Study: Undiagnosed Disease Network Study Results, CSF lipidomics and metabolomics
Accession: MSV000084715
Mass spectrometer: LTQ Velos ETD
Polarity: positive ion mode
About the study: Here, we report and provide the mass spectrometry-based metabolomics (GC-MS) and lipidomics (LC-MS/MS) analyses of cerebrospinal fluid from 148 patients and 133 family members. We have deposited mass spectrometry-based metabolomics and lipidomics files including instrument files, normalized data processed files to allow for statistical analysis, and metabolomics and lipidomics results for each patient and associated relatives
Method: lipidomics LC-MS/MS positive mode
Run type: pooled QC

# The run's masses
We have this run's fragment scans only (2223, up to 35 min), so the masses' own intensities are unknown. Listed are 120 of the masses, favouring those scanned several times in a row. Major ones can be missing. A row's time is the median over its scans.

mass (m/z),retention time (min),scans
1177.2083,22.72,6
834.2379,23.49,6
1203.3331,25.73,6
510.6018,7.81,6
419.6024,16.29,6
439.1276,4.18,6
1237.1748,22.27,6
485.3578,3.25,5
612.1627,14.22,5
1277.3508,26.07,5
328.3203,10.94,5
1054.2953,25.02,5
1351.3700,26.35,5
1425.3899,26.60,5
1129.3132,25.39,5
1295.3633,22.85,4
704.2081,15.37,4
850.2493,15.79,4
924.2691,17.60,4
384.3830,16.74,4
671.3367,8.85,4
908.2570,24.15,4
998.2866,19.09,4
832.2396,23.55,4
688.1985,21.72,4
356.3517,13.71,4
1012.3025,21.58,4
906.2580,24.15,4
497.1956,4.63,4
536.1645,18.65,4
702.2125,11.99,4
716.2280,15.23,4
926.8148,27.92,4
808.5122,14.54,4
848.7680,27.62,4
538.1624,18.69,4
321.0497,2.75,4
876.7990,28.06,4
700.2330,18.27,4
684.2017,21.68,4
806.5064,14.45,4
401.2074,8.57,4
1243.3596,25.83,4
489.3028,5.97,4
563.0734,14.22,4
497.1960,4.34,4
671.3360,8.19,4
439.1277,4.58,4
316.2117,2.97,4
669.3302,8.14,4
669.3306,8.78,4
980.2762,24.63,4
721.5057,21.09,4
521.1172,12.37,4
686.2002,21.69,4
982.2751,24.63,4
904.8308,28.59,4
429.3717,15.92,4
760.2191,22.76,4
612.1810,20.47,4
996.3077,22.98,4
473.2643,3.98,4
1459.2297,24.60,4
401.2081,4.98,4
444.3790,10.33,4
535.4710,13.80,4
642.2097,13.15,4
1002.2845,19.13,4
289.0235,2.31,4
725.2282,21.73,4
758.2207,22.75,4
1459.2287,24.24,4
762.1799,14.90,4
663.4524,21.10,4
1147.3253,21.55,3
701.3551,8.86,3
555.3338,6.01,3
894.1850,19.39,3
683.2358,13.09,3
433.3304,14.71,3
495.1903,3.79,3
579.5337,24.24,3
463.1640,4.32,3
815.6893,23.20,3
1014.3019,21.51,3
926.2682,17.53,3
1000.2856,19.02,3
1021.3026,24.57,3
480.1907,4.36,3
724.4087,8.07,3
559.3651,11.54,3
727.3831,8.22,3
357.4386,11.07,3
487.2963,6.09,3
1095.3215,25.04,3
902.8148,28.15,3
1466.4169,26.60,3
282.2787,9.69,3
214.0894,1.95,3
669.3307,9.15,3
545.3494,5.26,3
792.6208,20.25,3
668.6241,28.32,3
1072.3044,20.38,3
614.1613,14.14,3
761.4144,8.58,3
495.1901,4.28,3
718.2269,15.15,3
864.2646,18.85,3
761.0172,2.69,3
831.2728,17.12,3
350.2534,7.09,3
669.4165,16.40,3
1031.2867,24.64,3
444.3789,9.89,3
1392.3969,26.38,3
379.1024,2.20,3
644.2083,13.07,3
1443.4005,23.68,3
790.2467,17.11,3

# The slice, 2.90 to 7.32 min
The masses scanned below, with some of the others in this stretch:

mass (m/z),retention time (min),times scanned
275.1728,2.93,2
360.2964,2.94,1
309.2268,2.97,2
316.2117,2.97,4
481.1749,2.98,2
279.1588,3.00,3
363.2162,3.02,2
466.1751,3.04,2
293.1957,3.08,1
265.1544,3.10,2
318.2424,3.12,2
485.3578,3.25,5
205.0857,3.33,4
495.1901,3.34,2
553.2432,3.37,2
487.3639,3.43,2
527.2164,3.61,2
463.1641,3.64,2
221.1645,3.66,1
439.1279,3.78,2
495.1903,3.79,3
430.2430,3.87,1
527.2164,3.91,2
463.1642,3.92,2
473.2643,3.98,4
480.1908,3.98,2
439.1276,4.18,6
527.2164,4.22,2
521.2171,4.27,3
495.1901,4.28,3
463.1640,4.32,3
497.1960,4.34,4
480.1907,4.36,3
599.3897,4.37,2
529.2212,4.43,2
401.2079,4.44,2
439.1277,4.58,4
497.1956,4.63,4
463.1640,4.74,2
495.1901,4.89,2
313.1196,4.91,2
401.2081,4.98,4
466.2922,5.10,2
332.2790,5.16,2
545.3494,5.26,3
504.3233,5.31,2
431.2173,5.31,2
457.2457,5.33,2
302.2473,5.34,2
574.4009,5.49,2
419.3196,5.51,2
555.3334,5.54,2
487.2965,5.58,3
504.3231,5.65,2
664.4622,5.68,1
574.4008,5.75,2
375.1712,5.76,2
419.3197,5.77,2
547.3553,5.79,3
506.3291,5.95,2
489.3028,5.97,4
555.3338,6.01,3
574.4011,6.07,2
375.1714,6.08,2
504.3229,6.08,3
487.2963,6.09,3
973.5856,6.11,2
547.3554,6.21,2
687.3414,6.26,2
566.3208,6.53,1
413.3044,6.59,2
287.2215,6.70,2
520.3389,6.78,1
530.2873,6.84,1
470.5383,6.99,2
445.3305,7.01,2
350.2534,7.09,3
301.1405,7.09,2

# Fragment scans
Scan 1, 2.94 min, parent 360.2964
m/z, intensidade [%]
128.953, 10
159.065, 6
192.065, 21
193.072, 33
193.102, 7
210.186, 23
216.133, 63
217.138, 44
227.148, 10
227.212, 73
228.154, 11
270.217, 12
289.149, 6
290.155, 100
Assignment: Fragments with one fitting formula: 159.065 C7H11O4+.

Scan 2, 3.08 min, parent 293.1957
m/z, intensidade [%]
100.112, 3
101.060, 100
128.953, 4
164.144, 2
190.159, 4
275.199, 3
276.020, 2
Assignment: Likely formula C14H28O6 ([M+H]+, ion C14H29O6+). A better scan would help confirm this.
Structure candidates for C14H28O6 [M+H]+, most likely first:
- CCC(=O)OCCOCCOCCOCCOC(C)C (in silico) 0.05
- CC(=O)OCC(C)OCC(C)OCC(C)OCC(C)O (in silico) 0.03
- CC(=O)OC(C)COC(C)COC(C)COC(C)CO (in silico) 0.03
- none of these 0.89

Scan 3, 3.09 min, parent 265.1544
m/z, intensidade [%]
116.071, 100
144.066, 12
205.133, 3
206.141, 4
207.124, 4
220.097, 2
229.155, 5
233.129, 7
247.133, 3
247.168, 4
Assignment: Fragments: 233.129 C13H17N2O2+, 144.066 C6H10NO3+, 116.071 C5H10NO2+. Likely formula C14H20N2O3 ([M+H]+, ion C14H21N2O3+).

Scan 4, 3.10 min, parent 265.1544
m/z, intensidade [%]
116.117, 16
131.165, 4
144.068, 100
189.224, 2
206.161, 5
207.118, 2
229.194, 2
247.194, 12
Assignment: Best ion formula, uncertain: C14H21N2O3+.

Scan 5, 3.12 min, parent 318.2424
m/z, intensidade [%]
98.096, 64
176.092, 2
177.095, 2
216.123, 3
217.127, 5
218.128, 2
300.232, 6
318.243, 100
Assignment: Peaks explained: 300.232 C20H30NO+, 98.096 C6H12N+. Likely formula C20H31NO2 ([M+H]+, ion C20H32NO2+).
Structure candidates for C20H31NO2 [M+H]+, most likely first:
- C=C1CCCC2(C)CC3OC(=O)C(CN4CCCCC4)C3CC12 0.12
- OC1CCCC(C(O)(CCN2CCCCC2)c2ccccc2)C1 0.06
- Oc1ccccc1C(O)(CCN1CCCCC1)C1CCCCC1 (in silico) 0.04
- none of these 0.78

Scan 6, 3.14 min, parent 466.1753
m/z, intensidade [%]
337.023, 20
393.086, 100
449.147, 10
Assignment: Unknown.

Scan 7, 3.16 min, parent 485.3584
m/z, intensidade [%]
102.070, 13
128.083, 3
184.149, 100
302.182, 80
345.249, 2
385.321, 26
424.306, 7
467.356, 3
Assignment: Ion formula C26H49N2O6+; adduct and structure open. A better scan would help confirm this.

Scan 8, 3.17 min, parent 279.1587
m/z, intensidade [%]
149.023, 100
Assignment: Likely formula C16H22O4 ([M+H]+, ion C16H23O4+).

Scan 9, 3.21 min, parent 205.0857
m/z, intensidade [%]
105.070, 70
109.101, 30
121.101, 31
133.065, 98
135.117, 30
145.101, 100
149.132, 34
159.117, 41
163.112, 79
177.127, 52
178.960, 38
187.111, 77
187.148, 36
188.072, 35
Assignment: Ion formula C12H13O3+; adduct and structure open. A better scan would help confirm this.

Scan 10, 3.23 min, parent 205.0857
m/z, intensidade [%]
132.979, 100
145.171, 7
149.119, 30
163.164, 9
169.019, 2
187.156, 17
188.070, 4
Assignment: Ion formula C12H13O3+; adduct and structure open. A better scan would help confirm this. Some main peaks are unassigned, so the spectrum may be mixed.

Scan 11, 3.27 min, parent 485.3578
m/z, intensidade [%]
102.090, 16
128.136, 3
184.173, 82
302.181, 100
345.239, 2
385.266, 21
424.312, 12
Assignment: Best ion formula, uncertain: C26H49N2O6+. A better scan would help confirm this. Some main peaks are unassigned, so the spectrum may be mixed.

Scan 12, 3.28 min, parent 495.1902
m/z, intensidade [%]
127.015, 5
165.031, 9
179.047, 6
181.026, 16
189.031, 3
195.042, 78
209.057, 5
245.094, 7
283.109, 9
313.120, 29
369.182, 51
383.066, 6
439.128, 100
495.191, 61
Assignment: Candidate ion formulas, none certain: C21H37O9P2+ 0.82. Top candidate: [M+H]+ of C21H36O9P2. Under C21H37O9P2+: peaks explained: 439.128 C17H29O9P2+, 369.182 C19H30O5P+, 195.042 C6H12O5P+. Precursor loses C4H8 to 439.128.

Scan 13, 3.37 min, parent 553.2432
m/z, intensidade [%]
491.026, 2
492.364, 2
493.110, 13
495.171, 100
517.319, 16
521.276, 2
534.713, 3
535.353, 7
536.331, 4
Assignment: Best ion formula, uncertain: C32H33N4O5+.

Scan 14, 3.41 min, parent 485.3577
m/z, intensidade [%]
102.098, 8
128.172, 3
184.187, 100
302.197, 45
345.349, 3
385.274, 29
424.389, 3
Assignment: Best ion formula, uncertain: C26H49N2O6+. A better scan would help confirm this. Some main peaks are unassigned, so the spectrum may be mixed.

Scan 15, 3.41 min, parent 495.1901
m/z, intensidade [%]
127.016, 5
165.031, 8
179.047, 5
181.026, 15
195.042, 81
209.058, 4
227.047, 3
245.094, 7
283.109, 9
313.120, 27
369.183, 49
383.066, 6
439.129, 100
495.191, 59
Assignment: Candidate ion formulas, none certain: C21H37O9P2+ 0.82. Top candidate: [M+H]+ of C21H36O9P2. Under C21H37O9P2+: fragments: 439.129 C17H29O9P2+, 369.183 C19H30O5P+, 313.120 C15H22O5P+, 283.109 C14H20O4P+, 195.042 C6H12O5P+, 181.026 C5H10O5P+. Precursor loses C4H8 to 439.129.

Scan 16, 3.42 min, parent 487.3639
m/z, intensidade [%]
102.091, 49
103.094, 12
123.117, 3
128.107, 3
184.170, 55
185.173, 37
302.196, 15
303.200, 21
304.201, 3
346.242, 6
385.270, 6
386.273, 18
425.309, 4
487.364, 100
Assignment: Fragments with one fitting formula: 128.107 C7H14NO+, 123.117 C9H15+, 102.091 C5H12NO+.

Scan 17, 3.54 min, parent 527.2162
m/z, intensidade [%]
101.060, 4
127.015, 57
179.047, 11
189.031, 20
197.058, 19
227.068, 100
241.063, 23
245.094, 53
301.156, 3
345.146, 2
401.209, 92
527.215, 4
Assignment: Fragments: 401.209 C20H34O6P+, 227.068 C7H16O6P+, 127.015 C2H8O4P+. Likely formula C22H40O10P2 ([M+H]+, ion C22H41O10P2+).
Structure candidates for C22H40O10P2 [M+H]+, most likely first:
- COP(=O)(OC)OCC(CO)(CO)COP(=O)(OC)Oc1ccc(C(C)(C)C)cc1C(C)(C)C (in silico) 0.14
- none of these 0.86

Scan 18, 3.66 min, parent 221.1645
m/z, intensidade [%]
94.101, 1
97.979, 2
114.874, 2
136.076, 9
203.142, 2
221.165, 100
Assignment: Likely formula C13H20N2O ([M+H]+, ion C13H21N2O+).
Structure candidates for C13H20N2O [M+H]+, most likely first:
- prilocaine, CCCNC(C)C(=O)Nc1ccccc1C 0.44
- 4-(4-propan-2-yl-1-piperazinyl)phenol, CC(C)N1CCN(c2ccc(O)cc2)CC1 0.03
- none of these 0.53

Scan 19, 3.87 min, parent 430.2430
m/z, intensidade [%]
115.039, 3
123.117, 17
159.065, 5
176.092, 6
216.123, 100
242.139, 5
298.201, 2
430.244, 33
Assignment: Assigned ions: 216.123 C10H18NO4+, 176.092 C7H14NO4+, 123.117 C9H15+. Ion formula C21H36NO8+; adduct and structure open.

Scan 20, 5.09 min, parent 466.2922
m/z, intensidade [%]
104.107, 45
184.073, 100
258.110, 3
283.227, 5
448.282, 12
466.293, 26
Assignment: Fragment formulas: 448.282 C22H43NO6P+, 283.227 C17H31O3+, 184.073 C5H15NO4P+, 104.107 C5H14NO+. Lipid: LPC 14:1 (C22H44NO7P, [M+H]+).

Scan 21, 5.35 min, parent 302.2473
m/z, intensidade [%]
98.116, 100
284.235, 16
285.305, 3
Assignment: Ion formula C20H32NO+; adduct and structure open. A better scan would help confirm this. Some main peaks are unassigned, so the spectrum may be mixed.

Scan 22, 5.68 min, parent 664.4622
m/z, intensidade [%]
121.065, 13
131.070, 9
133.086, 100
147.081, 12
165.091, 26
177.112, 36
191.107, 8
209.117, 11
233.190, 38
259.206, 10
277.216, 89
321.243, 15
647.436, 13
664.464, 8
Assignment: Assigned ions: 277.216 C18H29O2+, 233.190 C16H25O+, 133.086 C6H13O3+. Likely formula C34H62O11 ([M+NH4]+, ion C34H66NO11+).
Structure candidates for C34H62O11 [M+NH4]+, most likely first:
- Oxtoxynol-10, CC(C)(C)CC(C)(C)c1ccc(OCCOCCOCCOCCOCCOCCOCCOCCOCCOCCO)cc1 0.47
- CCCCCCCCc1ccc(OCCOCCOCCOCCOCCOCCOCCOCCOCCOCCO)cc1 0.09
- CCCCCC(C)(C)c1ccc(OCCOCCOCCOCCOCCOCCOCCOCCOCCOCCO)cc1 0.03
- none of these 0.41

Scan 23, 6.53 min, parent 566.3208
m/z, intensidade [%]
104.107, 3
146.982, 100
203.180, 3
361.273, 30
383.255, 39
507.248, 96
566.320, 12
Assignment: Likely the lipid LPC 20:4 (C28H50NO7P, [M+Na]+).

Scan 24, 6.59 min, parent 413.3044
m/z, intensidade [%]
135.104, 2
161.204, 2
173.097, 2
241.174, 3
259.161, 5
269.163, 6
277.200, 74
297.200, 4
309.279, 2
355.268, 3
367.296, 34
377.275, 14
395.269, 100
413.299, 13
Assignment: Ion formula C27H41O3+; adduct and structure open. A better scan would help confirm this. Some main peaks are unassigned, so the spectrum may be mixed.

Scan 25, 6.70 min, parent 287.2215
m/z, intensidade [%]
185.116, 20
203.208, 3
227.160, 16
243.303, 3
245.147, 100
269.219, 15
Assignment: Ion formula C16H31O4+; adduct and structure open. A better scan would help confirm this. Some main peaks are unassigned, so the spectrum may be mixed.

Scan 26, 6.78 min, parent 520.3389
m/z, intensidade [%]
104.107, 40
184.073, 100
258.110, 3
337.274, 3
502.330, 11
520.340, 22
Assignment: Assigned ions: 184.073 C5H15NO4P+, 104.107 C5H14NO+. lysophosphatidylcholine; LPC 18:2; C26H50NO7P; [M+H]+.

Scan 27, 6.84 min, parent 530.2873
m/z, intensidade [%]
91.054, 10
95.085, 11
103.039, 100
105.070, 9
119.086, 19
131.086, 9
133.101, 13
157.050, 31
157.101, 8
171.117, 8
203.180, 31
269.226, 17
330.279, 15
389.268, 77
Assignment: Fragments: 389.268 C24H37O4+, 103.039 C4H7O3+. Likely formula C26H44NO8P ([M+H]+, ion C26H45NO8P+). Class: Glycerophospholipids.
Structure candidates for C26H44NO8P [M+H]+, most likely first:
- CCCCCC=CCC=CCC=CCC=CCCCC(=O)OCC(COP(=O)(O)OCCN)OC=O (in silico) 0.07
- CCCCCC=CCC=CCC=CCC=CCCCC(=O)OC(COC=O)COP(=O)(O)OCCN (in silico) 0.06
- none of these 0.87

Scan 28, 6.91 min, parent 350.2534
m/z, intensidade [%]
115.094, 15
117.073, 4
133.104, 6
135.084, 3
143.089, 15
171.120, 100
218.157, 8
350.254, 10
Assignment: Candidate ion formulas, none certain: C18H40NOS2+ 0.16.

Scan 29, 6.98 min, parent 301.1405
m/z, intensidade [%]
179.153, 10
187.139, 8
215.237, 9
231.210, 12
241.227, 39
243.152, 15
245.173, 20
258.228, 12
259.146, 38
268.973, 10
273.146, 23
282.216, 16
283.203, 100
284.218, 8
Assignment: Ion formula C16H22NaO4+; adduct and structure open. Another ion of the same compound would help confirm this.

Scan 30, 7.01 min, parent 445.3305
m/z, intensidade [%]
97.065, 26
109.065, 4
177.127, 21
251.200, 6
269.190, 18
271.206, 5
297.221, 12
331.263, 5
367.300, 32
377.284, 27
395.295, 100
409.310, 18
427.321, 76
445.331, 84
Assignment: Assigned product ions: 427.321 C28H43O3+, 395.295 C27H39O2+. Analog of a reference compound (CC(CCCC(C)C1CCC2C3C(O)CC4=CC(=O)CCC4(C)C3CCC12C)C(=O)O); mass difference +14.0157, +CH2. Formula C28H44O4, [M+H]+. The formula is firmer than the structure.

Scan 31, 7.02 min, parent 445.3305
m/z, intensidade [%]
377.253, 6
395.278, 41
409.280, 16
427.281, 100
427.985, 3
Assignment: Ion formula C28H45O4+; adduct and structure open. A better scan would help confirm this. Some main peaks are unassigned, so the spectrum may be mixed.

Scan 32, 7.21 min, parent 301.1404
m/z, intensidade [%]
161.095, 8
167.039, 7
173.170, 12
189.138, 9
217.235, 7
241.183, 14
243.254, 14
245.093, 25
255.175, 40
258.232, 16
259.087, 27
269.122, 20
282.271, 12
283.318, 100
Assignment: Ion formula C16H22NaO4+; adduct and structure open. Another ion of the same compound would help confirm this.

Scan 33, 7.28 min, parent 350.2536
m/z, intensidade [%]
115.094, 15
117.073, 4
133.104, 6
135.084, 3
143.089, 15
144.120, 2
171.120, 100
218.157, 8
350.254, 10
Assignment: Candidate ion formulas, none certain: C18H40NOS2+ 0.20.

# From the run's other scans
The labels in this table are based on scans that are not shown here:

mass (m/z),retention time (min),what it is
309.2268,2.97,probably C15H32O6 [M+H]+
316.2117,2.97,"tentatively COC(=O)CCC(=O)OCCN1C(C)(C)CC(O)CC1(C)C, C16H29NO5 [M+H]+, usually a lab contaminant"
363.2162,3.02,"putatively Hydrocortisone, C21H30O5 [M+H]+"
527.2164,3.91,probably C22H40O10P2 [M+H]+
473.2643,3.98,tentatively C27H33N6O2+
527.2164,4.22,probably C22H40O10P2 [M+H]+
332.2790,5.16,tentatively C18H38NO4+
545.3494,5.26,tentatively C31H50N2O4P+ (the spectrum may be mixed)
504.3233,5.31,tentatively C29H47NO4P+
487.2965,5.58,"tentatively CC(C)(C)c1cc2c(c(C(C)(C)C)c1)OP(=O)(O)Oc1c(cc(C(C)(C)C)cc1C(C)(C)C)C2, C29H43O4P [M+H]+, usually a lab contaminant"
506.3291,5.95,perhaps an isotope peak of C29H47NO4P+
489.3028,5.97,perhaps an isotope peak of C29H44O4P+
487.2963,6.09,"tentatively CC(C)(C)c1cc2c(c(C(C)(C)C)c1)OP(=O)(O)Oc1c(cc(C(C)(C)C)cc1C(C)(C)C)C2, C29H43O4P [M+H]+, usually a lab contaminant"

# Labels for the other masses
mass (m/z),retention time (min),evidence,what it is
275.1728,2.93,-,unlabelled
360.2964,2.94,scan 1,unlabelled
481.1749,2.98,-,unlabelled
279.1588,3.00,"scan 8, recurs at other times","probably C16H22O4 [M+H]+ (perhaps background, or a peak's tail)"
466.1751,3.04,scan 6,unlabelled
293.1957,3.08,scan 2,probably C14H28O6 [M+H]+
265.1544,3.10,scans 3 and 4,probably C14H20N2O3 [M+H]+
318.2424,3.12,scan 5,probably C20H31NO2 [M+H]+
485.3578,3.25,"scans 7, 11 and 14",probably C26H49N2O6+
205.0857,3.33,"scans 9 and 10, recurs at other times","probably C12H13O3+ (perhaps background, or a peak's tail)"
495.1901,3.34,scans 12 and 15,unlabelled
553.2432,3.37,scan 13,tentatively C32H33N4O5+
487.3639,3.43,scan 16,unlabelled
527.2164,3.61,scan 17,probably C22H40O10P2 [M+H]+
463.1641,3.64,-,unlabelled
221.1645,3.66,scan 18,probably C13H20N2O [M+H]+
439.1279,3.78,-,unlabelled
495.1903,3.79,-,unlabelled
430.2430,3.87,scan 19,C21H36NO8+
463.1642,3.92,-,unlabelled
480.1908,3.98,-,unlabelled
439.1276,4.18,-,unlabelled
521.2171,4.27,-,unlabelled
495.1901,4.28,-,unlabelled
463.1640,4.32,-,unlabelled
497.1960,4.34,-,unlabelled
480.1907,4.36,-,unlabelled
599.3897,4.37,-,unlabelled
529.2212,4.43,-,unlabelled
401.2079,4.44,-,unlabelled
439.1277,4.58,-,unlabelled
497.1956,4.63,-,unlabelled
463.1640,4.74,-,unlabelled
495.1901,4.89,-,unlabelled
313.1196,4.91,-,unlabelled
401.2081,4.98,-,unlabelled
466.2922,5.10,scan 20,"LPC 14:1, C22H44NO7P [M+H]+"
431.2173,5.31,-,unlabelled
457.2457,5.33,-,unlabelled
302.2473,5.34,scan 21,probably C20H32NO+ (the spectrum may be mixed)
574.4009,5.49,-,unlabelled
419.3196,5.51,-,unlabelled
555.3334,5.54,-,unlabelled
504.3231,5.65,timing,"probably [M+NH4]+ of the molecule that gives 487.2965 (C29H43O4P), usually a lab contaminant"
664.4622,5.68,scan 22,probably C34H62O11 [M+NH4]+
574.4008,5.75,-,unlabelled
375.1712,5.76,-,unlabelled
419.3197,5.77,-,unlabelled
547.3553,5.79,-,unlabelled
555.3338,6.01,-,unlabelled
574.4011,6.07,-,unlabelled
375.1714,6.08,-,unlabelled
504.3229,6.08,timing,"probably [M+NH4]+ of the molecule that gives 487.2963 (C29H43O4P), usually a lab contaminant"
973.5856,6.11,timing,"probably [2M+H]+ of the molecule that gives 487.2963 (C29H43O4P), usually a lab contaminant"
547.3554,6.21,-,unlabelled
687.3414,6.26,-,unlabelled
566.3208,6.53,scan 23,"likely LPC 20:4, C28H50NO7P [M+Na]+"
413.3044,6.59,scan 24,probably C27H41O3+ (the spectrum may be mixed)
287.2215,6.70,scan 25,probably C16H31O4+ (the spectrum may be mixed)
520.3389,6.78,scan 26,"LPC 18:2, C26H50NO7P [M+H]+"
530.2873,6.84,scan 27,probably C26H44NO8P [M+H]+
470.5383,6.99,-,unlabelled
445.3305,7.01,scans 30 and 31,probably C28H44O4 [M+H]+
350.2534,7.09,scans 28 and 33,unlabelled
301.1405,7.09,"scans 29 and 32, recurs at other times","probably C16H22NaO4+ (perhaps background, or a peak's tail)"

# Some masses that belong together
- At 5.58 min, 2 masses probably come from one molecule, tentatively CC(C)(C)c1cc2c(c(C(C)(C)C)c1)OP(=O)(O)Oc1c(cc(C(C)(C)C)cc1C(C)(C)C)C2 (C29H43O4P), usually a lab contaminant: 487.2965 [M+H]+ and 504.3231 [M+NH4]+.
- At 6.09 min, 3 masses probably come from one molecule, tentatively CC(C)(C)c1cc2c(c(C(C)(C)C)c1)OP(=O)(O)Oc1c(cc(C(C)(C)C)cc1C(C)(C)C)C2 (C29H43O4P), usually a lab contaminant: 487.2963 [M+H]+, 504.3229 [M+NH4]+ and 973.5856 [2M+H]+.